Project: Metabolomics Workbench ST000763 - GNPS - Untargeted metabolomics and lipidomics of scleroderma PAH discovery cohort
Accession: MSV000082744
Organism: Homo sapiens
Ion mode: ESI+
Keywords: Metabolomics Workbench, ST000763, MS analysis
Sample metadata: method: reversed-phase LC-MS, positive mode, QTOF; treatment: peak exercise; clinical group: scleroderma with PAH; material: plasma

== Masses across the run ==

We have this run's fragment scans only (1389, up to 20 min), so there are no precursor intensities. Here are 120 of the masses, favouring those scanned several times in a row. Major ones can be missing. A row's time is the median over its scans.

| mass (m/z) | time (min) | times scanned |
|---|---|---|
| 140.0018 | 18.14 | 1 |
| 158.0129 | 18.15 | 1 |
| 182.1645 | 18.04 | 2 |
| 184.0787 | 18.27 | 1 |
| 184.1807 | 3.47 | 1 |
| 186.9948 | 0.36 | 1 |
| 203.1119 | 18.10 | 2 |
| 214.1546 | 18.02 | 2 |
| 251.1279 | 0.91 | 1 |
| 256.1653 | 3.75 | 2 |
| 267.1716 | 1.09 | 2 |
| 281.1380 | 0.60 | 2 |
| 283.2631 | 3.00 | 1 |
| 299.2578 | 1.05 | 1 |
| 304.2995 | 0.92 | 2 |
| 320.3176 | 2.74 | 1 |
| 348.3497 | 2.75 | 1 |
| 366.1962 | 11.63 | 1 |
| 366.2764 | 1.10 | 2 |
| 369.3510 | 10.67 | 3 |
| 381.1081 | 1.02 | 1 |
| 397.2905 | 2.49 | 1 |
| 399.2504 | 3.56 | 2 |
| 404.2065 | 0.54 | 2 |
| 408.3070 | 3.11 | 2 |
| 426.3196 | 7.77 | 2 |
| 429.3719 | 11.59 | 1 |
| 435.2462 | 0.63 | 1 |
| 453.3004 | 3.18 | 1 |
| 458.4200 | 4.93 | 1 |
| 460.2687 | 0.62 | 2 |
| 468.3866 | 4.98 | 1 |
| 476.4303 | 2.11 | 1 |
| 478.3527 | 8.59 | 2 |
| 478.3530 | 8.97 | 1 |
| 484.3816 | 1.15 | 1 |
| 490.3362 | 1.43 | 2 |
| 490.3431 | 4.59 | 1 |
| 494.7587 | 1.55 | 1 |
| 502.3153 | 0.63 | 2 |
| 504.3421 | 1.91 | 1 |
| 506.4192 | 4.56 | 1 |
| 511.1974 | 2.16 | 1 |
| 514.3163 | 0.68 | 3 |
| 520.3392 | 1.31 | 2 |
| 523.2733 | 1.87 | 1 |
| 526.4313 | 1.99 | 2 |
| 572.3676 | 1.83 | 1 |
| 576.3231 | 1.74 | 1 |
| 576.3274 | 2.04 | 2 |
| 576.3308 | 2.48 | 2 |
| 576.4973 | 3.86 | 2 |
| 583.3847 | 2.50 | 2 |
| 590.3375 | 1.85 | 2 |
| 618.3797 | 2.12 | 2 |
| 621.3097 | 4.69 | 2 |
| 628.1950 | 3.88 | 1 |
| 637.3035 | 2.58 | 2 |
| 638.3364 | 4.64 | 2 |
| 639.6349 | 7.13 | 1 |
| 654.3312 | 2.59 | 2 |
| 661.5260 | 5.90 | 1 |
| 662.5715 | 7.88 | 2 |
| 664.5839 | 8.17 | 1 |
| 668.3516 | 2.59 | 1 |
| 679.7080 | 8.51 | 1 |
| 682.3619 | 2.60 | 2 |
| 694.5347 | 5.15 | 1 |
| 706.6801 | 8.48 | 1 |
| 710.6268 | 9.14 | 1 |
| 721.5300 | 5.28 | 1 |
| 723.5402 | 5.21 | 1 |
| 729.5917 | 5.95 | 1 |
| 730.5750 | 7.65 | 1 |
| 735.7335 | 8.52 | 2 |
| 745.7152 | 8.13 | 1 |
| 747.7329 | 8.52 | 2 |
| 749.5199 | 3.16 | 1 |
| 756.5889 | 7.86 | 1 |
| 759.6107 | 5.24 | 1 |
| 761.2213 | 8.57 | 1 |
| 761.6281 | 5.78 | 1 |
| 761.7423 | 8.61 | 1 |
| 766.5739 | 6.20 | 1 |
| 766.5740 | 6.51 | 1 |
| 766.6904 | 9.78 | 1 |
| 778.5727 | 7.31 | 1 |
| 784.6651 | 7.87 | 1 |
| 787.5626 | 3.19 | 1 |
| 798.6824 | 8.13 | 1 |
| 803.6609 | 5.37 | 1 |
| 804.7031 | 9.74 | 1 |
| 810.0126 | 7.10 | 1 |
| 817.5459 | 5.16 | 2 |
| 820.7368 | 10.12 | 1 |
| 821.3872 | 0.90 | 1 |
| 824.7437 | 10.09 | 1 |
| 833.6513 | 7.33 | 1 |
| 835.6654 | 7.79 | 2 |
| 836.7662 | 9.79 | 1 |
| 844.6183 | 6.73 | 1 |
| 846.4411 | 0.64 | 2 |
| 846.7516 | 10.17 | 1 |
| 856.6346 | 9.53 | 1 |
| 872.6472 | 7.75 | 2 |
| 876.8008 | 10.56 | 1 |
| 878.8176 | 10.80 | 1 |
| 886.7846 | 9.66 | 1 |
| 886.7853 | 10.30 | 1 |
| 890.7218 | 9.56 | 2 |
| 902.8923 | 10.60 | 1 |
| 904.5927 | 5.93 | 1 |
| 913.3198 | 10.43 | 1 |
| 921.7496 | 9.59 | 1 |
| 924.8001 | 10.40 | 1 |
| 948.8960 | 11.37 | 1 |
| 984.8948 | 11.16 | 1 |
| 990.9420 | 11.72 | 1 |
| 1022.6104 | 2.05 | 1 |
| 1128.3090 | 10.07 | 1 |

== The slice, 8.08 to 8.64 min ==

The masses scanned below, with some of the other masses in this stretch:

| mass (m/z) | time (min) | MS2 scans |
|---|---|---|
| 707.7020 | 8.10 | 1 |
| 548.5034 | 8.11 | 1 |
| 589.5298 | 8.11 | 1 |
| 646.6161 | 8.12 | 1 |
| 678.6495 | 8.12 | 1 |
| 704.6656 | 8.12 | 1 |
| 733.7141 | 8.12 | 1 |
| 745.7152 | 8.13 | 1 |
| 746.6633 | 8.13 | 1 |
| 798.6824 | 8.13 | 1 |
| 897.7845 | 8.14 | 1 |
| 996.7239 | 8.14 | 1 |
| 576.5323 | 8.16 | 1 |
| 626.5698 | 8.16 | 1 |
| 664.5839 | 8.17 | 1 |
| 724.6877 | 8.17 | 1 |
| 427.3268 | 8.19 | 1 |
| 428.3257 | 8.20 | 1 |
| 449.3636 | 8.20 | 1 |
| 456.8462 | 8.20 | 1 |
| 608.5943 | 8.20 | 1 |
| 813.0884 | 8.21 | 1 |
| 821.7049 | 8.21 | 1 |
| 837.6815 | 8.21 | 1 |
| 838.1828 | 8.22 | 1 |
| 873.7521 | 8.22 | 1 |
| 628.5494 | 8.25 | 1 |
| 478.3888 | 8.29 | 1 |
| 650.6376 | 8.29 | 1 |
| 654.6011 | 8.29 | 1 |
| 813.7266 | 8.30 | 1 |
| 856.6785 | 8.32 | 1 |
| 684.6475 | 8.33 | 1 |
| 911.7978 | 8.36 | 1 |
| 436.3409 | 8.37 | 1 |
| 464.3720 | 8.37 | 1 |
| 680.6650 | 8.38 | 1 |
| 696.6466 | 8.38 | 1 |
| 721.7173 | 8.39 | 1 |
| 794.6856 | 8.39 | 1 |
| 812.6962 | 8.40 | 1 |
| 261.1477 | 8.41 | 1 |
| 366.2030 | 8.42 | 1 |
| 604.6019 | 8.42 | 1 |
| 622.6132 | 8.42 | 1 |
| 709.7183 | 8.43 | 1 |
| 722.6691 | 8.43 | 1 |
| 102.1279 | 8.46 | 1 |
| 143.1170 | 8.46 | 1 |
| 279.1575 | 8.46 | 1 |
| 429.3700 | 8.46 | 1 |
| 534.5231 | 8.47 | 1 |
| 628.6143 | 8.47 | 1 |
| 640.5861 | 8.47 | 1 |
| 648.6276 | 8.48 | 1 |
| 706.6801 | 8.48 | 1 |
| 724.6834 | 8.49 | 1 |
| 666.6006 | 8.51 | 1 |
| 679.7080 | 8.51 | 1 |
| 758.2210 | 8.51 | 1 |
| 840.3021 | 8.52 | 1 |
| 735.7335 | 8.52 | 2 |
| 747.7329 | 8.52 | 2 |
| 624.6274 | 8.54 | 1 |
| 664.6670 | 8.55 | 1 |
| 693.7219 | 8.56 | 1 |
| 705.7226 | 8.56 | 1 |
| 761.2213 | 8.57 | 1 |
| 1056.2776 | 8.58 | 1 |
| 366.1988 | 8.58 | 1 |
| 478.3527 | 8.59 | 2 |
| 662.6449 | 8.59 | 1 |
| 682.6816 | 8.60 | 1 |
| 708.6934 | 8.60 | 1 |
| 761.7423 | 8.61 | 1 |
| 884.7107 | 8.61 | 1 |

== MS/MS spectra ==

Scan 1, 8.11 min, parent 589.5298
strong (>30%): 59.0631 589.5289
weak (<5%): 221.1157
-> Ion formula C37H69N2O3+; adduct and structure open. Another ion of the same compound would help confirm this.

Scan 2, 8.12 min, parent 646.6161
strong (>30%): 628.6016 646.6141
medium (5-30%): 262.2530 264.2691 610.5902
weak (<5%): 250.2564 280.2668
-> [M+H]+ of Cer 42:3;O2, C42H79NO3. Estimated probability 0.95.
Peak formulas, by exact mass: 646.6141: C42H80NO3+ precursor; 628.6016: C42H78NO2+ loss of H2O; 610.5902: C42H76NO+ loss of 2 H2O; 264.2691: C18H34N+; 262.2530: C18H32N+

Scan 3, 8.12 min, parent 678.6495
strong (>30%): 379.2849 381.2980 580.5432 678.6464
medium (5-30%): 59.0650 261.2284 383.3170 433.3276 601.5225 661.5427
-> Likely inorganic or metal-containing ion. A better scan would help confirm this. Estimated probability 0.64.

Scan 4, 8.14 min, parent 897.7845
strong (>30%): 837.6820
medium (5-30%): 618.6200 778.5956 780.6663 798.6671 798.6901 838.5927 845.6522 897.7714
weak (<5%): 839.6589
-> Tentative composition C53H105N2O8+.

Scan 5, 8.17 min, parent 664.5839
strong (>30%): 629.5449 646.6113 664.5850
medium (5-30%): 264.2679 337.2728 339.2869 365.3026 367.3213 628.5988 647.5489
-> Ion formula C41H78NO5+; adduct and structure open. A better scan would help confirm this.

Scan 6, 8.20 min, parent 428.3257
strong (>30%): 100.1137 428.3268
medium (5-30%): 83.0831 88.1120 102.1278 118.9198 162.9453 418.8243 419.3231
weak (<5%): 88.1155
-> Low-mass fragments fit 102.1278 C6H16N+, 88.1120 C5H14N+.

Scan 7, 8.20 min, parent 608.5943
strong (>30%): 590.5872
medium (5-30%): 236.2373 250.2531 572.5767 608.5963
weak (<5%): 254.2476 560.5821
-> Tentatively the lipid Cer 39:1;O2 (C39H77NO3, [M+H]+). Estimated probability 0.62.
Peak formulas, by exact mass: 608.5963: C39H78NO3+ precursor; 590.5872: C39H76NO2+ loss of H2O; 572.5767: C39H74NO+ loss of 2 H2O; 250.2531: C17H32N+; 236.2373: C16H30N+

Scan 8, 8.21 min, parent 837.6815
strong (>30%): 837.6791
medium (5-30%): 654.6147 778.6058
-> Probably SM 42:1;O2, C47H95N2O6P, as [M+Na]+. Estimated probability 0.86.
Peak formulas, by exact mass: 837.6791: C47H95N2NaO6P+ precursor; 778.6058: C44H86NNaO6P+ loss of C3H9N

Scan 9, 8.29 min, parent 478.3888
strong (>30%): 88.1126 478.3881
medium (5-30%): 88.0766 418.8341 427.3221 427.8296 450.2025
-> Tentative composition C29H52NO4+. A better scan would help confirm this. Estimated probability 0.71.
Peak formulas, by exact mass: 478.3881: C29H52NO4+ precursor; 88.1126: C5H14N+; 88.0766: C4H10NO+

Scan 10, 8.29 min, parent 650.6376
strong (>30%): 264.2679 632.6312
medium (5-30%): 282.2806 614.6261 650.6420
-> Tentative composition C42H82NO3+. The selected precursor is its M+2 isotope peak.

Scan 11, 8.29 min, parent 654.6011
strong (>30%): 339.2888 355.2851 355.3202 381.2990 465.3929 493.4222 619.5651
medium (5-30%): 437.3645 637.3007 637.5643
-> The fragments point to diacylglycerol: DG 18:1_19:0, C40H76O5, [M+NH4]+.
Peak formulas, by exact mass: 619.5651: C40H75O4+ loss of H2O + NH3; 355.3202: C22H43O3+; 355.2851: C21H39O4+; 339.2888: C21H39O3+

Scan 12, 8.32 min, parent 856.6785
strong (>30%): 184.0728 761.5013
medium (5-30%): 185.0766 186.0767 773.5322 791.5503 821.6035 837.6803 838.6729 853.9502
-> Tentative composition C49H95NO8P+.

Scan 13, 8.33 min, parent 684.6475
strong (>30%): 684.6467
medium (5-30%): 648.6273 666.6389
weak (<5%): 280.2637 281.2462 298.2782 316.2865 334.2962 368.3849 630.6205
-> Tentatively the lipid Cer 42:0;O4 (C42H85NO5, [M+H]+). Estimated probability 0.57.
Peak formulas, by exact mass: 684.6467: C42H86NO5+ precursor; 666.6389: C42H84NO4+ loss of H2O; 648.6273: C42H82NO3+ loss of 2 H2O; 630.6205: C42H80NO2+ loss of 3 H2O; 334.2962: C18H40NO4+; 316.2865: C18H38NO3+; 281.2462: C18H33O2+; 280.2637: C18H34NO+

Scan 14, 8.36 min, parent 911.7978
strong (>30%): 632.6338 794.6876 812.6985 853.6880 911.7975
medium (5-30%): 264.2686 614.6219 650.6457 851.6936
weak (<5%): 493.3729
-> Probably HexCer 48:2;O2, C54H103NO8, as [M+NH4]+. Estimated probability 0.85.
Peak formulas, by exact mass: 911.7975: C54H107N2O8+ precursor; 812.6985: C48H94NO8+ loss of C6H13N; 794.6876: C48H92NO7+ loss of C6H15NO; 650.6457: C42H84NO3+; 632.6338: C42H82NO2+; 614.6219: C42H80NO+; 493.3729: C26H53O8+; 264.2686: C18H34N+

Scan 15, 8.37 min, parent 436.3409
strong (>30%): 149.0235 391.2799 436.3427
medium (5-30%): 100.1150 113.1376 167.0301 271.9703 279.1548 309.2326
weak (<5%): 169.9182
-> Ion formula C26H46NO4+; adduct and structure open. A better scan would help confirm this.

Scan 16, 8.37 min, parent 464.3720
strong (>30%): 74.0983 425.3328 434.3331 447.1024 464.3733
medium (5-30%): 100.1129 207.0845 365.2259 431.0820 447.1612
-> Tentative composition C28H50NO4+. A better scan would help confirm this.

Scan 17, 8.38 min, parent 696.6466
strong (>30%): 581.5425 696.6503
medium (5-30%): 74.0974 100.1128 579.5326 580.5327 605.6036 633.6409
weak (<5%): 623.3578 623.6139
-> Low-mass fragments fit 100.1128 C6H14N+, 74.0974 C4H12N+.

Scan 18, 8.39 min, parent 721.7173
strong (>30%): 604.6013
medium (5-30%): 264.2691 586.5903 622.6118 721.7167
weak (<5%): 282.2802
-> Candidate ion formulas, none certain: C46H93N2O3+ 0.31.

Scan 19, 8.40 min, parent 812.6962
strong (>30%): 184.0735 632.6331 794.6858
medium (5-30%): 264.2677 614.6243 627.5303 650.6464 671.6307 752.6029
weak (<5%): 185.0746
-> Precursor loses H2O to 794.6858, C6H12O6 to 632.6331.

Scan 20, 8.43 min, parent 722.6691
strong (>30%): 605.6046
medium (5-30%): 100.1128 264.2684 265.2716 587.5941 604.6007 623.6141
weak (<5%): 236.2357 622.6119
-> Tentative composition C45H88NO5+. Estimated probability 0.57.
Peak formulas, by exact mass: 623.6141: C44H79O+; 622.6119: C40H80NO3+ loss of C5H8O2; 605.6046: C44H77+; 604.6007: C40H78NO2+ loss of C5H10O3; 264.2684: C18H34N+; 100.1128: C6H14N+

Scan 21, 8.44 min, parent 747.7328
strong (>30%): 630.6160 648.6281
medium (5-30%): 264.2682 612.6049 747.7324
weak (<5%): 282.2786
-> Tentatively the lipid Cer 48:3;O2 (C48H91NO3, [M+NH4]+). Estimated probability 0.64.
Peak formulas, by exact mass: 747.7324: C48H95N2O3+ precursor; 648.6281: C42H82NO3+ loss of C6H13N; 630.6160: C42H80NO2+ loss of C6H15NO; 264.2682: C18H34N+

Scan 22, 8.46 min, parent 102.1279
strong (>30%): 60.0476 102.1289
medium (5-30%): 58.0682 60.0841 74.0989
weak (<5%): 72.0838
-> Tentative composition C6H16N+.

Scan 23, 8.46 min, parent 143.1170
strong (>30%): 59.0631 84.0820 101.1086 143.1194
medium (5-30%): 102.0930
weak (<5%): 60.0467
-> Tentative composition C7H15N2O+. The call may need more than this one scan.

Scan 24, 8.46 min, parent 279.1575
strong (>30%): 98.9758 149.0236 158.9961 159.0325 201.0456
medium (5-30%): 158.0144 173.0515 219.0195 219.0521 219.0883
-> Likely calcium adduct ion: CaC10H27N2O4+. Estimated probability 0.73.

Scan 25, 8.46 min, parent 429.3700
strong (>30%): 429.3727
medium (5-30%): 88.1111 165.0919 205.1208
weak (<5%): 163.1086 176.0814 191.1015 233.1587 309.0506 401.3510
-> Ion formula C29H49O2+; adduct and structure open. A better scan would help confirm this. Estimated probability 0.96.
Peak formulas, by exact mass: 429.3727: C29H49O2+ precursor; 165.0919: C10H13O2+

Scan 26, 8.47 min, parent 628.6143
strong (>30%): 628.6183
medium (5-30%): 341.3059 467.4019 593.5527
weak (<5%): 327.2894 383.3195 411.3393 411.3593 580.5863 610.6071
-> Precursor loses H2O to 610.6071.

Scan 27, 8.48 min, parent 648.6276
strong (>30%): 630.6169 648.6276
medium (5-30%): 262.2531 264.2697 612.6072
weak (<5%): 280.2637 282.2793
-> Ion formula C42H82NO3+; adduct and structure open. Estimated probability 1.00.
Peak formulas, by exact mass: 648.6276: C42H82NO3+ precursor; 630.6169: C42H80NO2+ loss of H2O; 612.6072: C42H78NO+ loss of 2 H2O; 264.2697: C18H34N+; 262.2531: C18H32N+

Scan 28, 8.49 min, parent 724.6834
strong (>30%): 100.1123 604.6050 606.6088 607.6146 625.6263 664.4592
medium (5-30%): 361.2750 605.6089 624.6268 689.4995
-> Low-mass fragments fit 100.1123 C6H14N+.

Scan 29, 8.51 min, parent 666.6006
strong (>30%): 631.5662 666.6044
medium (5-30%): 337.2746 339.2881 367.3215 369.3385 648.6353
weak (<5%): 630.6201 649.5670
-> Lipid: DG 38:2 (C41H76O5, [M+NH4]+). Only the total of carbons and double bonds is known.
Peak formulas, by exact mass: 666.6044: C41H80NO5+ precursor; 631.5662: C41H75O4+ loss of H2O + NH3; 369.3385: C23H45O3+; 367.3215: C23H43O3+; 339.2881: C21H39O3+; 337.2746: C21H37O3+

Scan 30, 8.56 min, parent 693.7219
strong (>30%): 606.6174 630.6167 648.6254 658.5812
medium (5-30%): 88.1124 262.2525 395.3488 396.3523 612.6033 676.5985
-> Likely inorganic or metal-containing ion. A better scan would help confirm this. Estimated probability 0.78.

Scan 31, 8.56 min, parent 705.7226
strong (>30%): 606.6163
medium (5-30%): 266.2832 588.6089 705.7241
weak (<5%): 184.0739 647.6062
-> Candidate ion formulas, none certain: C46H93N2O2+ 0.41.

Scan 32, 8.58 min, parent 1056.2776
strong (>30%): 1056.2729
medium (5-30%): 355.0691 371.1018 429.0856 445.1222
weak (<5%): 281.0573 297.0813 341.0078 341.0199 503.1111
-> Likely siloxane background ion. Estimated probability 0.95.

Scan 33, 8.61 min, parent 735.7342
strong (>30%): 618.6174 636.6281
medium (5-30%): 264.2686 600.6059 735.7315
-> Tentatively the lipid Cer 47:2;O2 (C47H91NO3, [M+NH4]+). Estimated probability 0.69.
Peak formulas, by exact mass: 735.7315: C47H95N2O3+ precursor; 636.6281: C41H82NO3+ loss of C6H13N; 618.6174: C41H80NO2+ loss of C6H15NO; 264.2686: C18H34N+

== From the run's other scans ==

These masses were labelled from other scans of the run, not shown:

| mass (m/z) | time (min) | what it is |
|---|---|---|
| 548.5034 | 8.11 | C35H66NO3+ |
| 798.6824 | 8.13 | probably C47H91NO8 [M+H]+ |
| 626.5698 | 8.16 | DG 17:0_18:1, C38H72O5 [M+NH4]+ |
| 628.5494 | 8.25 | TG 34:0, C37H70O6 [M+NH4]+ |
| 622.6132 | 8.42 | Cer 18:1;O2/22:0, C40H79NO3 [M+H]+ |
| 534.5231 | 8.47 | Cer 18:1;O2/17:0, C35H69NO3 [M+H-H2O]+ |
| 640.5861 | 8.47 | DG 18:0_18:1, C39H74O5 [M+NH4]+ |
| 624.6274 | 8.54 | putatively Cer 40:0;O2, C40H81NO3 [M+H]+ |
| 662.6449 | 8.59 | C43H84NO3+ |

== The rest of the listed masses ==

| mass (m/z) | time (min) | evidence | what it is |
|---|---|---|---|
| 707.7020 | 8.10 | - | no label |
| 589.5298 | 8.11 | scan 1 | probably C37H69N2O3+ |
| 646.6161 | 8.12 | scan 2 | Cer 42:3;O2, C42H79NO3 [M+H]+ |
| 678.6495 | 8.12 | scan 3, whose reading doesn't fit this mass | no label |
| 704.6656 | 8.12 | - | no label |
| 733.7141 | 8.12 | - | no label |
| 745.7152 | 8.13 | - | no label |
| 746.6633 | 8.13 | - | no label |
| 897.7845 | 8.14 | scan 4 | tentatively C53H105N2O8+ |
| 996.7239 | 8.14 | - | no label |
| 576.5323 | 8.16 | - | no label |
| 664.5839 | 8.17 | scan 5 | probably C41H78NO5+ |
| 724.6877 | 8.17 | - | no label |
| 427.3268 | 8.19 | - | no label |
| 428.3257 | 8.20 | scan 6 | no label |
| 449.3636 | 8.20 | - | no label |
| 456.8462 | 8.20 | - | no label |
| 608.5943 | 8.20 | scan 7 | tentatively Cer 39:1;O2, C39H77NO3 [M+H]+ |
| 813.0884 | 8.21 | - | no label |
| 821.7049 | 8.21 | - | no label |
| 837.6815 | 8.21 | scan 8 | likely SM 42:1;O2, C47H95N2O6P [M+Na]+ |
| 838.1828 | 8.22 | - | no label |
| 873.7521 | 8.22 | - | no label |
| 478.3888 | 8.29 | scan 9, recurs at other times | tentatively C29H52NO4+ (perhaps background, or a peak's tail) |
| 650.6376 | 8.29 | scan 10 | perhaps an isotope peak of C42H82NO3+ |
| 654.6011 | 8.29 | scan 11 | DG 18:1_19:0, C40H76O5 [M+NH4]+ |
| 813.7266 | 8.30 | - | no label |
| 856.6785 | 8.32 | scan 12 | tentatively C49H95NO8P+ |
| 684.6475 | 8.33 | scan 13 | tentatively Cer 42:0;O4, C42H85NO5 [M+H]+ |
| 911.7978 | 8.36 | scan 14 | likely HexCer 48:2;O2, C54H103NO8 [M+NH4]+ |
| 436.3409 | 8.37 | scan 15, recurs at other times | probably C26H46NO4+ (perhaps background, or a peak's tail) |
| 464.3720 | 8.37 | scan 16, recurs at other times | tentatively C28H50NO4+ (perhaps background, or a peak's tail) |
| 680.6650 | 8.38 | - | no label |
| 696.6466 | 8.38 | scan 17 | no label |
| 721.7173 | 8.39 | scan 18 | no label |
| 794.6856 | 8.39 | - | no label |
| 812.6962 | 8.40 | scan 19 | no label |
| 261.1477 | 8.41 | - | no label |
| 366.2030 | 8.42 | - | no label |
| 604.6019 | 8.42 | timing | probably [M+H-H2O]+ of the molecule that gives 622.6132 (Cer 18:1;O2/22:0) |
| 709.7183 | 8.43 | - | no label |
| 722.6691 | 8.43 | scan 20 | tentatively C45H88NO5+ |
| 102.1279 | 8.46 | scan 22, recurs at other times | tentatively C6H16N+ (perhaps background, or a peak's tail) |
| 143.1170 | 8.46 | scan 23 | tentatively C7H15N2O+ |
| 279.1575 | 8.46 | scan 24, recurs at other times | probably a calcium adduct ion (perhaps background, or a peak's tail) |
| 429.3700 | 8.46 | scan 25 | probably C29H49O2+ |
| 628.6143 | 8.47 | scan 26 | no label |
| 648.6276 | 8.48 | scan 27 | C42H82NO3+ |
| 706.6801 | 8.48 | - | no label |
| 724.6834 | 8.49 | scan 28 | no label |
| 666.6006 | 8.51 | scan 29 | DG 38:2, C41H76O5 [M+NH4]+ |
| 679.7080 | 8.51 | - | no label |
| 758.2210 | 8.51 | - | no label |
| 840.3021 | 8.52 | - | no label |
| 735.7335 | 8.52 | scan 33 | tentatively Cer 47:2;O2, C47H91NO3 [M+NH4]+ |
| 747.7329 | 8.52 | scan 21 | tentatively Cer 48:3;O2, C48H91NO3 [M+NH4]+ |
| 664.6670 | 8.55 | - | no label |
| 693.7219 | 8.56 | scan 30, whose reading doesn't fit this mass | no label |
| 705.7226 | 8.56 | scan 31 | no label |
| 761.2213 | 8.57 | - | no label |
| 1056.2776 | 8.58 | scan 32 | probably a siloxane background ion |
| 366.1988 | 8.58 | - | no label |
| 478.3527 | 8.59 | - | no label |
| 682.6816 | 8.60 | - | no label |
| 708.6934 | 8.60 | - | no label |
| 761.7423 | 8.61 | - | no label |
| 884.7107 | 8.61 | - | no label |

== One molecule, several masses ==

- At 8.42 min, 2 masses probably come from one molecule, Cer 18:1;O2/22:0 (C40H79NO3): 622.6132 [M+H]+ and 604.6019 [M+H-H2O]+.